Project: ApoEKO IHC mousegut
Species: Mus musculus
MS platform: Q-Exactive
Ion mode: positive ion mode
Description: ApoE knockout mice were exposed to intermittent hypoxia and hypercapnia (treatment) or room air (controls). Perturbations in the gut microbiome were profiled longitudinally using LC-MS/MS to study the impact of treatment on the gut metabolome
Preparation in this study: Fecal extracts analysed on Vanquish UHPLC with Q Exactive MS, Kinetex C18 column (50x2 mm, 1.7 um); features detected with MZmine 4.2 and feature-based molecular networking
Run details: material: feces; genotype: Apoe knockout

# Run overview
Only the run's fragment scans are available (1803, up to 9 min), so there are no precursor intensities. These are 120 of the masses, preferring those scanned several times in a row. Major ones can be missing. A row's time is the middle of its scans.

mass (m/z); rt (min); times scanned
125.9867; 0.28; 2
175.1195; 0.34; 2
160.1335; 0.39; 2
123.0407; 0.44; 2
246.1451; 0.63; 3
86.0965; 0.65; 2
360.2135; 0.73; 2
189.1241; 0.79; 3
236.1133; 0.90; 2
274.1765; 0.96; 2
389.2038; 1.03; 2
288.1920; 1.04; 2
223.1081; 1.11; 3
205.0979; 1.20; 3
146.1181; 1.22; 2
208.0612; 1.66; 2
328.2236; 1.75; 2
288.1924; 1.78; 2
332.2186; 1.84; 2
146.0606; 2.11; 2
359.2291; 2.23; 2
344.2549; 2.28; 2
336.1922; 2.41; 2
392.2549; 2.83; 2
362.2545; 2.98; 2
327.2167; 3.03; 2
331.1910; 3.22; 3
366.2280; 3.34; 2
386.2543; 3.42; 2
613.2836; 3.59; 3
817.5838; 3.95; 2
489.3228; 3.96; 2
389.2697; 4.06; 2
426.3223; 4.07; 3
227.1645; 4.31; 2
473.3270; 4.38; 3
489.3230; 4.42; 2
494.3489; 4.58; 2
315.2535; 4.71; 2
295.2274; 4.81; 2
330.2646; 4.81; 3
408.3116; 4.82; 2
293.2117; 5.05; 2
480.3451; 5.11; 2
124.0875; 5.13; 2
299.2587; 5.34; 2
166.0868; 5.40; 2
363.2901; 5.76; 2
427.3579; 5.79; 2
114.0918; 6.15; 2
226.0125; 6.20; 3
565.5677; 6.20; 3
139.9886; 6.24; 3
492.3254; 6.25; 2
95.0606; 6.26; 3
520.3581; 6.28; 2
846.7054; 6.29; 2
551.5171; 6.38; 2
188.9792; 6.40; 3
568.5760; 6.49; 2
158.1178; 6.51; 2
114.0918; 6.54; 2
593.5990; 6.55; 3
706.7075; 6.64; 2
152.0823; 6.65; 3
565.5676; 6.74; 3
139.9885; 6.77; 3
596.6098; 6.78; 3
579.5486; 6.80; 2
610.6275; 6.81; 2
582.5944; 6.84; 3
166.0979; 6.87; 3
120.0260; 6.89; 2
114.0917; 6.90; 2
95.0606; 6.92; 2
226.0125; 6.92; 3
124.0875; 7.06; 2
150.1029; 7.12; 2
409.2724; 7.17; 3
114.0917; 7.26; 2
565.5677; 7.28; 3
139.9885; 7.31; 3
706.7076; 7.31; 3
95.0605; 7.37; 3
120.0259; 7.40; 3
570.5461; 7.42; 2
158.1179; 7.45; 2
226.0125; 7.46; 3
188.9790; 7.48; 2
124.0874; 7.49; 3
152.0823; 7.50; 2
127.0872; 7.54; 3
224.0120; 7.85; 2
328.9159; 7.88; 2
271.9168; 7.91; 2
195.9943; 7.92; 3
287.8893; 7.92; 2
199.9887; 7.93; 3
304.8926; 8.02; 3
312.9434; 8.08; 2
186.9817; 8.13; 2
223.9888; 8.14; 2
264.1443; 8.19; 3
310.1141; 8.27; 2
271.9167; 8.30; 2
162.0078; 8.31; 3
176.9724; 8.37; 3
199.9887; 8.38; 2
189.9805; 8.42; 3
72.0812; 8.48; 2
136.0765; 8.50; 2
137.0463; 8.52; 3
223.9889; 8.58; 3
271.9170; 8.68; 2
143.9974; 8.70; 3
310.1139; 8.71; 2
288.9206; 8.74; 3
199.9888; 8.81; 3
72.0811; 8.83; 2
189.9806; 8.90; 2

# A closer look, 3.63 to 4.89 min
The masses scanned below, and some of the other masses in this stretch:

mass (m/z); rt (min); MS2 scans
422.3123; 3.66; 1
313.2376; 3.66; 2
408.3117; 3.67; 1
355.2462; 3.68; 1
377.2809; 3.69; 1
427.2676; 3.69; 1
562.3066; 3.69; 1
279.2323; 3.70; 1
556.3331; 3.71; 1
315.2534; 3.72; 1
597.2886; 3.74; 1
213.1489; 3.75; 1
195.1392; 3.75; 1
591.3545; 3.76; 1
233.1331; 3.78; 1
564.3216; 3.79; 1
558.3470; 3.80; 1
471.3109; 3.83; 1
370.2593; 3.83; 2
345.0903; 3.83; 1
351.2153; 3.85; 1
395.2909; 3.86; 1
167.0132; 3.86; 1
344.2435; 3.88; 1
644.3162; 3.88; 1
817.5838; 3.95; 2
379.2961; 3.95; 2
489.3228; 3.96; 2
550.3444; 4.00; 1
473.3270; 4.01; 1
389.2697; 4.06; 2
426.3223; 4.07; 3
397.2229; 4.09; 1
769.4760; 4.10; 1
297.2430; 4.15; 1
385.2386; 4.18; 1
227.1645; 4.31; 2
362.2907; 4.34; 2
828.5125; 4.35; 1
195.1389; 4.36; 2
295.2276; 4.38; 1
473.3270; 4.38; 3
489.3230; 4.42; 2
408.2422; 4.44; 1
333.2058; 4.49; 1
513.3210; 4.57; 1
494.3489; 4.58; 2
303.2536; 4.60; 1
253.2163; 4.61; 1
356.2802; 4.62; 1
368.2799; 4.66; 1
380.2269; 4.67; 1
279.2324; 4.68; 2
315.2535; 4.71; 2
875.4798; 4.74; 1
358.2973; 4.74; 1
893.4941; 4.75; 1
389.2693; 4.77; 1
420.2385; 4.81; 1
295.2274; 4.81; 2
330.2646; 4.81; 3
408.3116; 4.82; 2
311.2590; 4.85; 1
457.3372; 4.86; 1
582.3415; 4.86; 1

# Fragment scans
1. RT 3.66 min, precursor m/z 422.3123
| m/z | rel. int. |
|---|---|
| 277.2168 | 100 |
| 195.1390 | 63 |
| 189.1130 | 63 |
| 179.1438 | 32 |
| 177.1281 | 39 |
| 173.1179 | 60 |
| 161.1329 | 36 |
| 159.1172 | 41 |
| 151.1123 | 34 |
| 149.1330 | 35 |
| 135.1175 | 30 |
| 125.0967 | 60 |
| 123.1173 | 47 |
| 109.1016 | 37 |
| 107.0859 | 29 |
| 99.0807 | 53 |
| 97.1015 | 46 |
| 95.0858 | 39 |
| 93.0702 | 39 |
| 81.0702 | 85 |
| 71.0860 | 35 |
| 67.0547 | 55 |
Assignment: Likely the lipid MG 18:1;O3 (C21H40O7, [M+NH4]+).
Fragment ions:
- m/z 67.0547 C5H7+
- m/z 71.0860 C5H11+
- m/z 81.0702 C6H9+
- m/z 93.0702 C7H9+
- m/z 95.0858 C7H11+
- m/z 97.1015 C7H13+
- m/z 99.0807 C6H11O+
- m/z 107.0859 C8H11+
- m/z 109.1016 C8H13+
- m/z 123.1173 C9H15+
- m/z 125.0967 C8H13O+
- m/z 135.1175 C10H15+
- m/z 149.1330 C11H17+
- m/z 151.1123 C10H15O+
- m/z 159.1172 C12H15+
- m/z 161.1329 C12H17+
- m/z 173.1179 C9H17O3+
- m/z 177.1281 C12H17O+
- m/z 179.1438 C12H19O+
- m/z 189.1130 C9H17O4+
- m/z 195.1390 C12H19O2+
- m/z 277.2168 C18H29O2+

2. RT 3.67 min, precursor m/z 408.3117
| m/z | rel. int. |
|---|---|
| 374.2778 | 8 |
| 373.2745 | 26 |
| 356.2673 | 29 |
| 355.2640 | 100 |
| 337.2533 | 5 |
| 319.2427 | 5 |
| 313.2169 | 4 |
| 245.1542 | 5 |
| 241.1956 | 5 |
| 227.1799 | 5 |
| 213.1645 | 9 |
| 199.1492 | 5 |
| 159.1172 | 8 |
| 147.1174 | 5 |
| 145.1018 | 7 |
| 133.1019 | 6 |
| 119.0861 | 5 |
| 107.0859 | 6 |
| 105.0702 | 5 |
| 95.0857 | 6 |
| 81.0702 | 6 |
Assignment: [M+NH4]+ of C24H38O4; a weak lead is 7alpha-hydroxy-3-oxo-5beta-cholan-24-oate, CC(CCC(=O)O)C1CCC2C3C(O)CC4CC(=O)CCC4(C)C3CCC12C or something close to it.
Fragment ions:
- m/z 81.0702 C6H9+
- m/z 95.0857 C7H11+
- m/z 105.0702 C8H9+
- m/z 107.0859 C8H11+
- m/z 119.0861 C9H11+
- m/z 133.1019 C10H13+
- m/z 145.1018 C11H13+
- m/z 147.1174 C11H15+
- m/z 159.1172 C12H15+
- m/z 199.1492 C15H19+
- m/z 213.1645 C16H21+
- m/z 313.2169 C21H29O2+
- m/z 319.2427 C24H31+
- m/z 337.2533 C24H33O+
- m/z 355.2640 C24H35O2+ loss of 2 H2O + NH3
- m/z 373.2745 C24H37O3+ loss of H2O + NH3

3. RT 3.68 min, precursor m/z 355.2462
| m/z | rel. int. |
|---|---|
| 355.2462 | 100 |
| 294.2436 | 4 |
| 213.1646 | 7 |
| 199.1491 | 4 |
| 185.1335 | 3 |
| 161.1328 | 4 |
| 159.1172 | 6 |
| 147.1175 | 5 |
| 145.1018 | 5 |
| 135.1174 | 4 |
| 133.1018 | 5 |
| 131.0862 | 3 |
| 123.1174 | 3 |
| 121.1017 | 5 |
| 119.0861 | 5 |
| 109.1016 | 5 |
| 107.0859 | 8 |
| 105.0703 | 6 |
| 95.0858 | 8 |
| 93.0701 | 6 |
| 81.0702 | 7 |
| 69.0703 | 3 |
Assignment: Ion C18H36NaO5+, likely [M+Na]+ of C18H36O5; structure open. This ion alone may not settle the call.
Fragment ions:
- m/z 69.0703 C5H9+
- m/z 81.0702 C6H9+
- m/z 93.0701 C7H9+
- m/z 95.0858 C7H11+
- m/z 105.0703 C8H9+
- m/z 107.0859 C8H11+
- m/z 109.1016 C8H13+
- m/z 119.0861 C9H11+
- m/z 121.1017 C9H13+
- m/z 123.1174 C9H15+
- m/z 131.0862 C10H11+
- m/z 133.1018 C10H13+
- m/z 135.1174 C10H15+
- m/z 145.1018 C11H13+
- m/z 147.1175 C11H15+
- m/z 159.1172 C12H15+
- m/z 161.1328 C12H17+
- m/z 185.1335 C14H17+
- m/z 199.1491 C15H19+
- m/z 213.1646 C16H21+
- m/z 355.2462 C18H36NaO5+ (precursor)

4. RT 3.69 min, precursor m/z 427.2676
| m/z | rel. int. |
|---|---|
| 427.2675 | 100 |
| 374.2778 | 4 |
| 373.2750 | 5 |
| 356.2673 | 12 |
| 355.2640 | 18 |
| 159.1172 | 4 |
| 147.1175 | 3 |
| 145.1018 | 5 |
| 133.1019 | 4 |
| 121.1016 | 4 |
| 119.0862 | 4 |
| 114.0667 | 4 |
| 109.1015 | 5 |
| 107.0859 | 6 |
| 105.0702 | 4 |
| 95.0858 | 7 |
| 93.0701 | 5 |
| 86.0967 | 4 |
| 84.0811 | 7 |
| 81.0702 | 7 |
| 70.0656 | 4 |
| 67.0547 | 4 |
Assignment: Elutes with scan 1, and the two masses fit one molecule, C21H40O7, as [M+NH4]+ there and [M+Na]+ here. From this scan alone: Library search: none. No confident formula. Fragments with one fitting formula: 159.1172 C12H15+, 147.1175 C11H15+, 145.1018 C11H13+, 133.1019 C10H13+, 121.1016 C9H13+, 119.0862 C9H11+, 114.0667 C4H8N3O+, 109.1015 C8H13+, 107.0859 C8H11+, 105.0702 C8H9+, 95.0858 C7H11+, 93.0701 C7H9+, 86.0967 C5H12N+, 84.0811 C5H10N+, 81.0702 C6H9+, 70.0656 C4H8N+, 67.0547 C5H7+. Commonly read as 86.0967 (leucine or isoleucine immonium), 84.0811 (lysine or pipecolate immonium), 70.0656 (proline immonium), though other structures fit.

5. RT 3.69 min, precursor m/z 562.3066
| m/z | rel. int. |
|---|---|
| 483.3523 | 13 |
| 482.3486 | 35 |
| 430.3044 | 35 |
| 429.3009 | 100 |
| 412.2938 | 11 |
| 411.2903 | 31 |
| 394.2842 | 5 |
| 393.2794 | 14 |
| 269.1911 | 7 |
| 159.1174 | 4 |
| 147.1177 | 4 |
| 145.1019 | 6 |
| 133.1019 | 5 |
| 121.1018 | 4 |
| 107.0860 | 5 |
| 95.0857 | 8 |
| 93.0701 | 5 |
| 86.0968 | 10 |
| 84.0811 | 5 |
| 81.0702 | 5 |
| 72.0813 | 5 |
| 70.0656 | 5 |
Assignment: Tentative composition C27H48NO9S+.

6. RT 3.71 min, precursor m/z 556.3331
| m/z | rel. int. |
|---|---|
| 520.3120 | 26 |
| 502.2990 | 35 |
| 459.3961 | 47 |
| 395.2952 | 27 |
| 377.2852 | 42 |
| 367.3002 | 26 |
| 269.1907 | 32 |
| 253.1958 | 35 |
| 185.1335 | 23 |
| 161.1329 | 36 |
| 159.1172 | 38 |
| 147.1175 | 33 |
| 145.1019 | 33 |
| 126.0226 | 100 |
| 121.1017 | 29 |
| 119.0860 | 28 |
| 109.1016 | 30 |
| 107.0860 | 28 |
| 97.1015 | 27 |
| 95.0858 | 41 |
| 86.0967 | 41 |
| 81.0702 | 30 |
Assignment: Ion C29H50NO7S+, likely [M+H]+ of C29H49NO7S; structure open.
Fragment ions:
- m/z 81.0702 C6H9+
- m/z 86.0967 C5H12N+
- m/z 95.0858 C7H11+
- m/z 97.1015 C7H13+
- m/z 107.0860 C8H11+
- m/z 109.1016 C8H13+
- m/z 119.0860 C9H11+
- m/z 121.1017 C9H13+
- m/z 126.0226 C2H8NO3S+
- m/z 145.1019 C11H13+
- m/z 147.1175 C11H15+
- m/z 159.1172 C12H15+
- m/z 161.1329 C12H17+
- m/z 185.1335 C14H17+
- m/z 253.1958 C19H25+
- m/z 269.1907 C19H25O+
- m/z 367.3002 C26H39O+
- m/z 377.2852 C27H37O+
- m/z 395.2952 C27H39O2+
- m/z 502.2990 C29H44NO4S+ loss of 3 H2O
- m/z 520.3120 C29H46NO5S+ loss of 2 H2O

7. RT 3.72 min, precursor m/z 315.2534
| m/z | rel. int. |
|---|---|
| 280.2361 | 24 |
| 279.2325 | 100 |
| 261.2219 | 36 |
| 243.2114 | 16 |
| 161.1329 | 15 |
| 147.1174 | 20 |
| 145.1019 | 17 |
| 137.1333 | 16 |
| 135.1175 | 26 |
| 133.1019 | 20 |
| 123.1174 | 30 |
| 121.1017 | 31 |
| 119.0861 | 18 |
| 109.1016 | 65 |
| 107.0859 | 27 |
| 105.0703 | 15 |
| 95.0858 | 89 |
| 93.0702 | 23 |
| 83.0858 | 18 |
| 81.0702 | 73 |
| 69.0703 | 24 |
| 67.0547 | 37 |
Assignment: A weak lead: FA 18:1;O2, C18H34O4, [M+H]+.
Fragment ions:
- m/z 67.0547 C5H7+
- m/z 69.0703 C5H9+
- m/z 81.0702 C6H9+
- m/z 83.0858 C6H11+
- m/z 93.0702 C7H9+
- m/z 95.0858 C7H11+
- m/z 105.0703 C8H9+
- m/z 107.0859 C8H11+
- m/z 109.1016 C8H13+
- m/z 119.0861 C9H11+
- m/z 121.1017 C9H13+
- m/z 123.1174 C9H15+
- m/z 133.1019 C10H13+
- m/z 135.1175 C10H15+
- m/z 137.1333 C10H17+
- m/z 145.1019 C11H13+
- m/z 147.1174 C11H15+
- m/z 161.1329 C12H17+
- m/z 243.2114 C18H27+
- m/z 261.2219 C18H29O+ loss of 3 H2O
- m/z 279.2325 C18H31O2+ loss of 2 H2O

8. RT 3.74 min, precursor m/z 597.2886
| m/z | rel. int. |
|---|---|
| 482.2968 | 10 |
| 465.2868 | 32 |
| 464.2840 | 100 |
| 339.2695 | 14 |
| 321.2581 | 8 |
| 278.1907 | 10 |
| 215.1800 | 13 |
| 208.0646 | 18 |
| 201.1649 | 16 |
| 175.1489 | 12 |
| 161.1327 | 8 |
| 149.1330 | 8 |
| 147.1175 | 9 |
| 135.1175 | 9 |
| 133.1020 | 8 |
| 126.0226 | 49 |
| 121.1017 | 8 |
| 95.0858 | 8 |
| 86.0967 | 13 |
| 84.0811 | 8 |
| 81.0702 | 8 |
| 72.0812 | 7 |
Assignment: Ion formula C26H49N2O9S2+; adduct and structure open.
Fragment ions:
- m/z 72.0812 C4H10N+
- m/z 81.0702 C6H9+
- m/z 84.0811 C5H10N+
- m/z 86.0967 C5H12N+
- m/z 95.0858 C7H11+
- m/z 121.1017 C9H13+
- m/z 126.0226 C2H8NO3S+
- m/z 133.1020 C10H13+
- m/z 135.1175 C10H15+
- m/z 147.1175 C11H15+
- m/z 149.1330 C11H17+
- m/z 161.1327 C12H17+
- m/z 175.1489 C13H19+
- m/z 201.1649 C15H21+
- m/z 208.0646 C7H14NO4S+
- m/z 215.1800 C16H23+
- m/z 278.1907 C20H24N+
- m/z 339.2695 C24H35O+
- m/z 482.2968 C23H48NO5S2+

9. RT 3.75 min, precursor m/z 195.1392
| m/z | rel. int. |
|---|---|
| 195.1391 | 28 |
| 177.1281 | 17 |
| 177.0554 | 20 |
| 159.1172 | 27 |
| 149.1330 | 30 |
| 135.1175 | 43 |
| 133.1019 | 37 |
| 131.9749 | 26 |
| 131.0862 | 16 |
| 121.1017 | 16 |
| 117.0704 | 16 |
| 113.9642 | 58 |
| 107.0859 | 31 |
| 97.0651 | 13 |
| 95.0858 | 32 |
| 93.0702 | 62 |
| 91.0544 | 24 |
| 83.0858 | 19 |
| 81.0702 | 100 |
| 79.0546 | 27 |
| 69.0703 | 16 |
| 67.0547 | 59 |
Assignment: Tentative composition C12H19O2+. This scan alone may not settle the call.
Fragment ions:
- m/z 67.0547 C5H7+
- m/z 69.0703 C5H9+
- m/z 79.0546 C6H7+
- m/z 81.0702 C6H9+
- m/z 83.0858 C6H11+
- m/z 91.0544 C7H7+
- m/z 93.0702 C7H9+
- m/z 95.0858 C7H11+
- m/z 97.0651 C6H9O+ loss of C6H10O
- m/z 107.0859 C8H11+ loss of C4H8O2
- m/z 117.0704 C9H9+
- m/z 121.1017 C9H13+ loss of C3H6O2
- m/z 131.0862 C10H11+
- m/z 133.1019 C10H13+ loss of C2H6O2
- m/z 135.1175 C10H15+ loss of C2H4O2
- m/z 149.1330 C11H17+ loss of CH2O2
- m/z 159.1172 C12H15+ loss of 2 H2O
- m/z 177.1281 C12H17O+ loss of H2O
- m/z 195.1391 C12H19O2+ (precursor)

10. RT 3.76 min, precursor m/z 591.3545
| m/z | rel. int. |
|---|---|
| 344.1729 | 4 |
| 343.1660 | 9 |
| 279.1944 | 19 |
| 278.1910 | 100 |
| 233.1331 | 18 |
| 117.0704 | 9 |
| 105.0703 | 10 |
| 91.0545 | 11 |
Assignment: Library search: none. No confident formula. Fragments with one fitting formula: 117.0704 C9H9+, 105.0703 C8H9+, 91.0545 C7H7+.

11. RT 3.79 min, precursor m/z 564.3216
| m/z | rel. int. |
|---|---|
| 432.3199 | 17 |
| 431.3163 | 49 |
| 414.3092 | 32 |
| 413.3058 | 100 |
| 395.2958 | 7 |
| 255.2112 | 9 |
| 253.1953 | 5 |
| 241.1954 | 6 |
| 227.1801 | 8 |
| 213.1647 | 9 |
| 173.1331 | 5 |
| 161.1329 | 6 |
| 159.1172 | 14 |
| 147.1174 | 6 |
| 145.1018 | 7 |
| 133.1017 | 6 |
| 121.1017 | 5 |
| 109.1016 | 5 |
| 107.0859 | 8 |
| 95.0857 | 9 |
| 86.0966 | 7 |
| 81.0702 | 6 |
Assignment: Ion C27H50NO9S+, likely [M+NH4]+ of C27H46O9S; structure open.

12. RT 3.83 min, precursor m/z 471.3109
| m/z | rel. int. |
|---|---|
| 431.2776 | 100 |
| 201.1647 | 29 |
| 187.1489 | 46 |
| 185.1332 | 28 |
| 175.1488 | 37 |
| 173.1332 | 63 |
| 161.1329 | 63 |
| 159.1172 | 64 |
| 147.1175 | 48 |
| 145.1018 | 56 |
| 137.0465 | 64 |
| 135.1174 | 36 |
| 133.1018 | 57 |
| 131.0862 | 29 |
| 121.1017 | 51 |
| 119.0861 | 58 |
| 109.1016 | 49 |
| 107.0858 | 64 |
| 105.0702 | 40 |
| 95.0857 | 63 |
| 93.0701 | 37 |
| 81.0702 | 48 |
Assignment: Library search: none. No confident formula. Fragments with one fitting formula: 173.1332 C13H17+, 161.1329 C12H17+, 159.1172 C12H15+, 147.1175 C11H15+, 145.1018 C11H13+, 137.0465 C5H5N4O+, 135.1174 C10H15+, 133.1018 C10H13+, 131.0862 C10H11+, 121.1017 C9H13+, 119.0861 C9H11+, 109.1016 C8H13+, 107.0858 C8H11+, 105.0702 C8H9+, 95.0857 C7H11+, 93.0701 C7H9+, 81.0702 C6H9+.

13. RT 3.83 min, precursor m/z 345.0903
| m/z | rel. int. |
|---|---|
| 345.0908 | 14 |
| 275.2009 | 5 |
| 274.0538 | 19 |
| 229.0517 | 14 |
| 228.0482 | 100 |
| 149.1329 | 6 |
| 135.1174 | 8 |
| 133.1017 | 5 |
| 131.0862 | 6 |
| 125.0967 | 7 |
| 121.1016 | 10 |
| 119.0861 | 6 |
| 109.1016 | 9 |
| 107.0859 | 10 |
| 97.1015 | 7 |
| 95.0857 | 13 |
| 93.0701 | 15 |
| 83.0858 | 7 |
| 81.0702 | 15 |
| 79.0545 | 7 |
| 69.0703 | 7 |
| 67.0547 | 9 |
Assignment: Tentative composition C17H17N2O4S+. This scan alone may not settle the call.
Fragment ions:
- m/z 67.0547 C5H7+
- m/z 69.0703 C5H9+
- m/z 79.0545 C6H7+
- m/z 81.0702 C6H9+
- m/z 83.0858 C6H11+
- m/z 93.0701 C7H9+
- m/z 95.0857 C7H11+
- m/z 107.0859 C8H11+
- m/z 119.0861 C9H11+
- m/z 121.1016 C9H13+
- m/z 131.0862 C10H11+
- m/z 133.1017 C10H13+
- m/z 228.0482 C13H10NOS+
- m/z 274.0538 C14H12NO3S+ loss of C3H5NO
- m/z 345.0908 C17H17N2O4S+ (precursor)

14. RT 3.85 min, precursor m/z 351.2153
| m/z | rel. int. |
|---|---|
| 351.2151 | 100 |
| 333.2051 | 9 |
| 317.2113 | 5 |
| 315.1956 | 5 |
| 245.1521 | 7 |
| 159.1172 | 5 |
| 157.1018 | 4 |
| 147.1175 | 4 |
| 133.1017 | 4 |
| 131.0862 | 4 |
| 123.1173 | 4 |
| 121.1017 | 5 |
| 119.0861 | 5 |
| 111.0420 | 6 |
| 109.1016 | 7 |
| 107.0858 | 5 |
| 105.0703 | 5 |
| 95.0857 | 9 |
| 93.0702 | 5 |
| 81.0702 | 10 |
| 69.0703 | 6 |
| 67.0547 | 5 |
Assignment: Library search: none. No confident formula. Neutral losses: H2O to 333.2051, 2 H2O to 315.1956. Fragments with one fitting formula: 159.1172 C12H15+, 157.1018 C12H13+, 147.1175 C11H15+, 133.1017 C10H13+, 131.0862 C10H11+, 123.1173 C9H15+, 121.1017 C9H13+, 119.0861 C9H11+, 109.1016 C8H13+, 107.0858 C8H11+, 105.0703 C8H9+, 95.0857 C7H11+, 93.0702 C7H9+, 81.0702 C6H9+, 69.0703 C5H9+, 67.0547 C5H7+.

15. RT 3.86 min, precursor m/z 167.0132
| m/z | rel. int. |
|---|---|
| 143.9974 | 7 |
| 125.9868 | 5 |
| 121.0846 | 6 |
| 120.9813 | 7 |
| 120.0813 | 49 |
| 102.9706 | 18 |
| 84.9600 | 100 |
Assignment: Likely calcium adduct ion: CaC5H7N2O2+. This scan alone may not settle the call.

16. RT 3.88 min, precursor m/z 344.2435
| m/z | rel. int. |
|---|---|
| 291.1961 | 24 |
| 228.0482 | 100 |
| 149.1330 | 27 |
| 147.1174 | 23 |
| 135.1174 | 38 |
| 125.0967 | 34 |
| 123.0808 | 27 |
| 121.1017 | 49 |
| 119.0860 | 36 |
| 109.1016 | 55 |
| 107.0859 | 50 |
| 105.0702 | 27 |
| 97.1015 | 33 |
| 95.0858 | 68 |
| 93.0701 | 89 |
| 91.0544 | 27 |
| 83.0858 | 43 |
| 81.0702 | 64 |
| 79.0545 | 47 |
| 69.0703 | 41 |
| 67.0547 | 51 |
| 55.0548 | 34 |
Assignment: Ion C18H34NO5+, likely [M+NH4]+ of C18H30O5; structure open.
Fragment ions:
- m/z 55.0548 C4H7+
- m/z 67.0547 C5H7+
- m/z 69.0703 C5H9+
- m/z 79.0545 C6H7+
- m/z 81.0702 C6H9+
- m/z 83.0858 C6H11+
- m/z 91.0544 C7H7+
- m/z 93.0701 C7H9+
- m/z 95.0858 C7H11+
- m/z 97.1015 C7H13+
- m/z 105.0702 C8H9+
- m/z 107.0859 C8H11+
- m/z 109.1016 C8H13+
- m/z 119.0860 C9H11+
- m/z 121.1017 C9H13+
- m/z 123.0808 C8H11O+
- m/z 125.0967 C8H13O+
- m/z 135.1174 C10H15+
- m/z 147.1174 C11H15+
- m/z 149.1330 C11H17+
- m/z 291.1961 C18H27O3+ loss of 2 H2O + NH3

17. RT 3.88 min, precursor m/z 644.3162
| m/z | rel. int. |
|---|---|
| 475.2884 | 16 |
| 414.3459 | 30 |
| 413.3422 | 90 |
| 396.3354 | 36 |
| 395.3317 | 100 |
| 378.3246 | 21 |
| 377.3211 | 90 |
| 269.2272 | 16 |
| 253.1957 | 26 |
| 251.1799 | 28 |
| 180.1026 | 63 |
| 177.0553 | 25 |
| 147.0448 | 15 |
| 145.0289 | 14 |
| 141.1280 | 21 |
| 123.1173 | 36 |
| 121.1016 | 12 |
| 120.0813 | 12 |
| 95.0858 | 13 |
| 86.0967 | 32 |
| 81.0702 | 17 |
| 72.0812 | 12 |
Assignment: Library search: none. No confident formula. Fragments with one fitting formula: 141.1280 C9H17O+, 123.1173 C9H15+, 121.1016 C9H13+, 120.0813 C8H10N+, 95.0858 C7H11+, 86.0967 C5H12N+, 81.0702 C6H9+, 72.0812 C4H10N+. Commonly read as 86.0967 (leucine or isoleucine immonium), though other structures fit.

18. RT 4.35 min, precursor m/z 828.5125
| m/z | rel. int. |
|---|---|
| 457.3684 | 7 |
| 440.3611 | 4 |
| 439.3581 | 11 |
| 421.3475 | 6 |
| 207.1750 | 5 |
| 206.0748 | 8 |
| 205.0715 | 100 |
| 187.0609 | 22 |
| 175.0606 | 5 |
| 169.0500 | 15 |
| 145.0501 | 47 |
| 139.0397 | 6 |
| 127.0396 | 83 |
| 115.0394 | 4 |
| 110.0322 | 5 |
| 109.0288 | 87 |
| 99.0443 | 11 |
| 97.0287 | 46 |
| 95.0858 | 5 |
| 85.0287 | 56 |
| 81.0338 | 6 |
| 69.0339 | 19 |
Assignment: Ion C43H74NO14+, likely [M+NH4]+ of C43H70O14; structure open.
Fragment ions:
- m/z 69.0339 C4H5O+
- m/z 81.0338 C5H5O+
- m/z 85.0287 C4H5O2+
- m/z 95.0858 C7H11+
- m/z 97.0287 C5H5O2+
- m/z 99.0443 C5H7O2+
- m/z 109.0288 C6H5O2+
- m/z 115.0394 C5H7O3+
- m/z 127.0396 C6H7O3+
- m/z 139.0397 C7H7O3+
- m/z 145.0501 C6H9O4+
- m/z 169.0500 C8H9O4+
- m/z 175.0606 C7H11O5+
- m/z 187.0609 C8H11O5+
- m/z 205.0715 C8H13O6+
- m/z 207.1750 C14H23O+
- m/z 421.3475 C30H45O+
- m/z 439.3581 C30H47O2+
- m/z 457.3684 C30H49O3+

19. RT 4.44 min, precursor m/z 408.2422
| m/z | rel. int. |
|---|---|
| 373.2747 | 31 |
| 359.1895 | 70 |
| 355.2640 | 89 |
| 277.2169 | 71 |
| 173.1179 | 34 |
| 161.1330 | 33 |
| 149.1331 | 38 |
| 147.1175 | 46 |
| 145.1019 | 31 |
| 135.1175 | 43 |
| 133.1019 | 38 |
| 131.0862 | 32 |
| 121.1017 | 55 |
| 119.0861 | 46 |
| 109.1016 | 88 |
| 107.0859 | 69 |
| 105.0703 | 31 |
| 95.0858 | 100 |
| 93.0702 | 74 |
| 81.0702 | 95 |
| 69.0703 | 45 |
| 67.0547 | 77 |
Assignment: Ion C19H38NO6S+, likely [M+NH4]+ of C19H34O6S; structure open.
Fragment ions:
- m/z 67.0547 C5H7+
- m/z 69.0703 C5H9+
- m/z 81.0702 C6H9+
- m/z 93.0702 C7H9+
- m/z 95.0858 C7H11+
- m/z 105.0703 C8H9+
- m/z 107.0859 C8H11+
- m/z 109.1016 C8H13+
- m/z 119.0861 C9H11+
- m/z 121.1017 C9H13+
- m/z 131.0862 C10H11+
- m/z 133.1019 C10H13+
- m/z 135.1175 C10H15+
- m/z 145.1019 C11H13+
- m/z 147.1175 C11H15+
- m/z 149.1331 C11H17+
- m/z 161.1330 C12H17+
- m/z 173.1179 C9H17O3+
- m/z 277.2169 C18H29O2+
- m/z 359.1895 C18H31O5S+

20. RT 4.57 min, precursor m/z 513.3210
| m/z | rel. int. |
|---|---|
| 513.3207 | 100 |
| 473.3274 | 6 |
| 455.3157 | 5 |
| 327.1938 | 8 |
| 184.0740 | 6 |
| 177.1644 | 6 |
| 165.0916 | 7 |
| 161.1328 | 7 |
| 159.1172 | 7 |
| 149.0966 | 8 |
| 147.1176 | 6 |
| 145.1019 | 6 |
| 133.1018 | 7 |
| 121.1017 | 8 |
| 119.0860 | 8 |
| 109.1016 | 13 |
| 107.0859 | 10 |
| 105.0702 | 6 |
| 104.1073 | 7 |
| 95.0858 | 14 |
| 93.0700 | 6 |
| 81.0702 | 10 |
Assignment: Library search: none. No confident formula. Fragments with one fitting formula: 161.1328 C12H17+, 159.1172 C12H15+, 149.0966 C10H13O+, 147.1176 C11H15+, 145.1019 C11H13+, 133.1018 C10H13+, 121.1017 C9H13+, 119.0860 C9H11+, 109.1016 C8H13+, 107.0859 C8H11+, 105.0702 C8H9+, 104.1073 C5H14NO+, 95.0858 C7H11+, 93.0700 C7H9+, 81.0702 C6H9+. Commonly read as 104.1073 (choline), though other structures fit.

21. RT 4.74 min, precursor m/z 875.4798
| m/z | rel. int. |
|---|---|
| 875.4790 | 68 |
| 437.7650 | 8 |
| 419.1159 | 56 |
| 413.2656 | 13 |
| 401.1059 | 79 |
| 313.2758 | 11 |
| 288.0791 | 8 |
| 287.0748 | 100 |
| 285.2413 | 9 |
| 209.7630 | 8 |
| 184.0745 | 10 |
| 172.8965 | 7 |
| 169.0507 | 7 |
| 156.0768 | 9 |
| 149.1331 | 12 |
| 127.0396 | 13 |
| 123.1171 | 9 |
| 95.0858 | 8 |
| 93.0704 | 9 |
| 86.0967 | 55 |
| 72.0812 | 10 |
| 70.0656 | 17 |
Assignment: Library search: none. No confident formula. Fragments with one fitting formula: 156.0768 C6H10N3O2+, 149.1331 C11H17+, 127.0396 C6H7O3+, 123.1171 C9H15+, 95.0858 C7H11+, 93.0704 C7H9+, 86.0967 C5H12N+, 72.0812 C4H10N+, 70.0656 C4H8N+. Commonly read as 70.0656 (proline immonium), though other structures fit.

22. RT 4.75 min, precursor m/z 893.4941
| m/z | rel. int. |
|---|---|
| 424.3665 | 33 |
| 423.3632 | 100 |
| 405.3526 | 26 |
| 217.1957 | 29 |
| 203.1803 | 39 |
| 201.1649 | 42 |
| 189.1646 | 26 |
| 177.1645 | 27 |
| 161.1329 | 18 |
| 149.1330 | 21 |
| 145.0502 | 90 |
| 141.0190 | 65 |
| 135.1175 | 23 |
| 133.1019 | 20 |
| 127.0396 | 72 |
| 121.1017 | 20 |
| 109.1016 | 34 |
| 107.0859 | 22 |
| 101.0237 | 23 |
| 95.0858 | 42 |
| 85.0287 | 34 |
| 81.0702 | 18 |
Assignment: Tentative composition C47H73O16+.
Fragment ions:
- m/z 81.0702 C6H9+
- m/z 85.0287 C4H5O2+
- m/z 95.0858 C7H11+
- m/z 101.0237 C4H5O3+
- m/z 107.0859 C8H11+
- m/z 109.1016 C8H13+
- m/z 121.1017 C9H13+
- m/z 127.0396 C6H7O3+
- m/z 133.1019 C10H13+
- m/z 135.1175 C10H15+
- m/z 141.0190 C6H5O4+
- m/z 145.0502 C6H9O4+
- m/z 149.1330 C11H17+
- m/z 161.1329 C12H17+
- m/z 177.1645 C13H21+
- m/z 189.1646 C14H21+
- m/z 201.1649 C15H21+
- m/z 203.1803 C15H23+
- m/z 217.1957 C16H25+
- m/z 405.3526 C30H45+
- m/z 423.3632 C30H47O+

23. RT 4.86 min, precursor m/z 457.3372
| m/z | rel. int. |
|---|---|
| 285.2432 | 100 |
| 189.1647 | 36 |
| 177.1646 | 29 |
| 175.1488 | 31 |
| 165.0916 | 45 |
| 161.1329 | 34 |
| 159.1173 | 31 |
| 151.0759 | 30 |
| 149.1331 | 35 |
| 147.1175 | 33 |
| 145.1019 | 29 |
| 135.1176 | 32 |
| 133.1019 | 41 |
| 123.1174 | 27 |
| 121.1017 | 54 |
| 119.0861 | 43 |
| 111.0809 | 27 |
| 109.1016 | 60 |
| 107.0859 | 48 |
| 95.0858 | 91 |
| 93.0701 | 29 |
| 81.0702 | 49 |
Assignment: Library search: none. No confident formula. Fragments with one fitting formula: 165.0916 C10H13O2+, 161.1329 C12H17+, 159.1173 C12H15+, 151.0759 C9H11O2+, 149.1331 C11H17+, 147.1175 C11H15+, 145.1019 C11H13+, 135.1176 C10H15+, 133.1019 C10H13+, 123.1174 C9H15+, 121.1017 C9H13+, 119.0861 C9H11+, 111.0809 C7H11O+, 109.1016 C8H13+, 107.0859 C8H11+, 95.0858 C7H11+, 93.0701 C7H9+, 81.0702 C6H9+.

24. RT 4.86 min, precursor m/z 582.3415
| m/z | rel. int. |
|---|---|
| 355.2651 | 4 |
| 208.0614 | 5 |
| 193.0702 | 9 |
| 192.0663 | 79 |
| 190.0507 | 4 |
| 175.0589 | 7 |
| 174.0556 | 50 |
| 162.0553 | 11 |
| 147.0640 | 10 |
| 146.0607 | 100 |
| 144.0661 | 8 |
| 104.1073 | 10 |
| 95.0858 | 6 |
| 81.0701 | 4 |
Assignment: Tentative composition C34H48NO7+.
Fragment ions:
- m/z 81.0701 C6H9+
- m/z 95.0858 C7H11+
- m/z 104.1073 C5H14NO+
- m/z 144.0661 C6H10NO3+
- m/z 146.0607 C9H8NO+
- m/z 162.0553 C9H8NO2+
- m/z 174.0556 C10H8NO2+
- m/z 190.0507 C10H8NO3+
- m/z 192.0663 C10H10NO3+
- m/z 208.0614 C10H10NO4+
- m/z 355.2651 C24H35O2+

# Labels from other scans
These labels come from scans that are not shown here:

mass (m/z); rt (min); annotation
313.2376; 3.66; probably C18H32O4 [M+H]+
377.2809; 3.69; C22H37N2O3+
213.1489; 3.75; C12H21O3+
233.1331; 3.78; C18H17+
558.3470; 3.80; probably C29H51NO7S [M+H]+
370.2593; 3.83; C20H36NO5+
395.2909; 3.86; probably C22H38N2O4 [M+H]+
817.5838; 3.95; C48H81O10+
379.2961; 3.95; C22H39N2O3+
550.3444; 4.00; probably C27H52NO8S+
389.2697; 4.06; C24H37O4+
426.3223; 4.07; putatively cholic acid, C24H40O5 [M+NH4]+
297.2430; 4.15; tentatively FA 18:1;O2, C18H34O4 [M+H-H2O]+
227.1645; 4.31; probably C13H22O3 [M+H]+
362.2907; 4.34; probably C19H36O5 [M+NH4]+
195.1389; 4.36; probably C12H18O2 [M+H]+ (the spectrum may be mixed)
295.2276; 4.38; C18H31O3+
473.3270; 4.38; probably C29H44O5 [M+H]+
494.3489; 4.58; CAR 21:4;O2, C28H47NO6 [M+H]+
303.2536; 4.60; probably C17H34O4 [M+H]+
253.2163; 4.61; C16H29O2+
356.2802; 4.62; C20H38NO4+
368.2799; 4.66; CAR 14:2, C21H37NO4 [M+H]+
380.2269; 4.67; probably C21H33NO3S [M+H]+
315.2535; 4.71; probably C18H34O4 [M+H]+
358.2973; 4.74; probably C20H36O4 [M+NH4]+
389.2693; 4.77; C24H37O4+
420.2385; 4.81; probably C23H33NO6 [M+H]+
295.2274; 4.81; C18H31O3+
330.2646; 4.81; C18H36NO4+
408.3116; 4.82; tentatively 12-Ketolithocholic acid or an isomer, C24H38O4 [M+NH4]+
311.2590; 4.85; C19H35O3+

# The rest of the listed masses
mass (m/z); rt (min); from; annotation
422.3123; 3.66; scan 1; likely MG 18:1;O3, C21H40O7 [M+NH4]+
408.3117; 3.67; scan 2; tentatively 7alpha-hydroxy-3-oxo-5beta-cholan-24-oate or an isomer, C24H38O4 [M+NH4]+
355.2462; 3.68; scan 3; probably C18H36O5 [M+Na]+
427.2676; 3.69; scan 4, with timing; probably [M+Na]+ of the molecule that gives 422.3123 (likely MG 18:1;O3)
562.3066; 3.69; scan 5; tentatively C27H48NO9S+
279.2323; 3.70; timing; probably [M+H-2H2O]+ of the molecule that gives 315.2534 (tentatively FA 18:1;O2)
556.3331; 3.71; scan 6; probably C29H49NO7S [M+H]+
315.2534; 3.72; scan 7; tentatively FA 18:1;O2, C18H34O4 [M+H]+
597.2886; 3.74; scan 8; C26H49N2O9S2+
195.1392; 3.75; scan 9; tentatively C12H19O2+
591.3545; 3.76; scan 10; not assigned
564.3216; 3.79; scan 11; probably C27H46O9S [M+NH4]+
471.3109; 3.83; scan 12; not assigned
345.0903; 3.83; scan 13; tentatively C17H17N2O4S+
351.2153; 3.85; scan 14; not assigned
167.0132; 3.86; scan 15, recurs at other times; probably a calcium adduct ion (perhaps background, or a peak's tail)
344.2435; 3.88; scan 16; probably C18H30O5 [M+NH4]+
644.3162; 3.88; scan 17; not assigned
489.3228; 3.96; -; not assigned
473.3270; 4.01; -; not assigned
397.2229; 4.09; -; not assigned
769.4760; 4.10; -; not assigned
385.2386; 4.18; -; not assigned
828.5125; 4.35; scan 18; probably C43H70O14 [M+NH4]+
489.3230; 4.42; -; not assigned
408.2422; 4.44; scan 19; probably C19H34O6S [M+NH4]+
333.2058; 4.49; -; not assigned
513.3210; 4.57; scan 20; not assigned
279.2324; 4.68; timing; probably [M+H-2H2O]+ of the molecule that gives 315.2535 (C18H34O4)
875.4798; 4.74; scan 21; not assigned
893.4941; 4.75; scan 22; tentatively C47H73O16+
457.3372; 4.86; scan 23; not assigned
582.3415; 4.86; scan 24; tentatively C34H48NO7+

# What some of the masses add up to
- At 3.66 min, 2 masses probably come from one molecule, likely MG 18:1;O3 (C21H40O7): 422.3123 [M+NH4]+ and 427.2676 [M+Na]+.
- At 3.72 min, 2 masses probably come from one molecule, tentatively FA 18:1;O2 (C18H34O4): 315.2534 [M+H]+ and 279.2323 [M+H-2H2O]+.
- At 4.71 min, 2 masses probably come from one molecule, C18H34O4: 315.2535 [M+H]+ and 279.2324 [M+H-2H2O]+.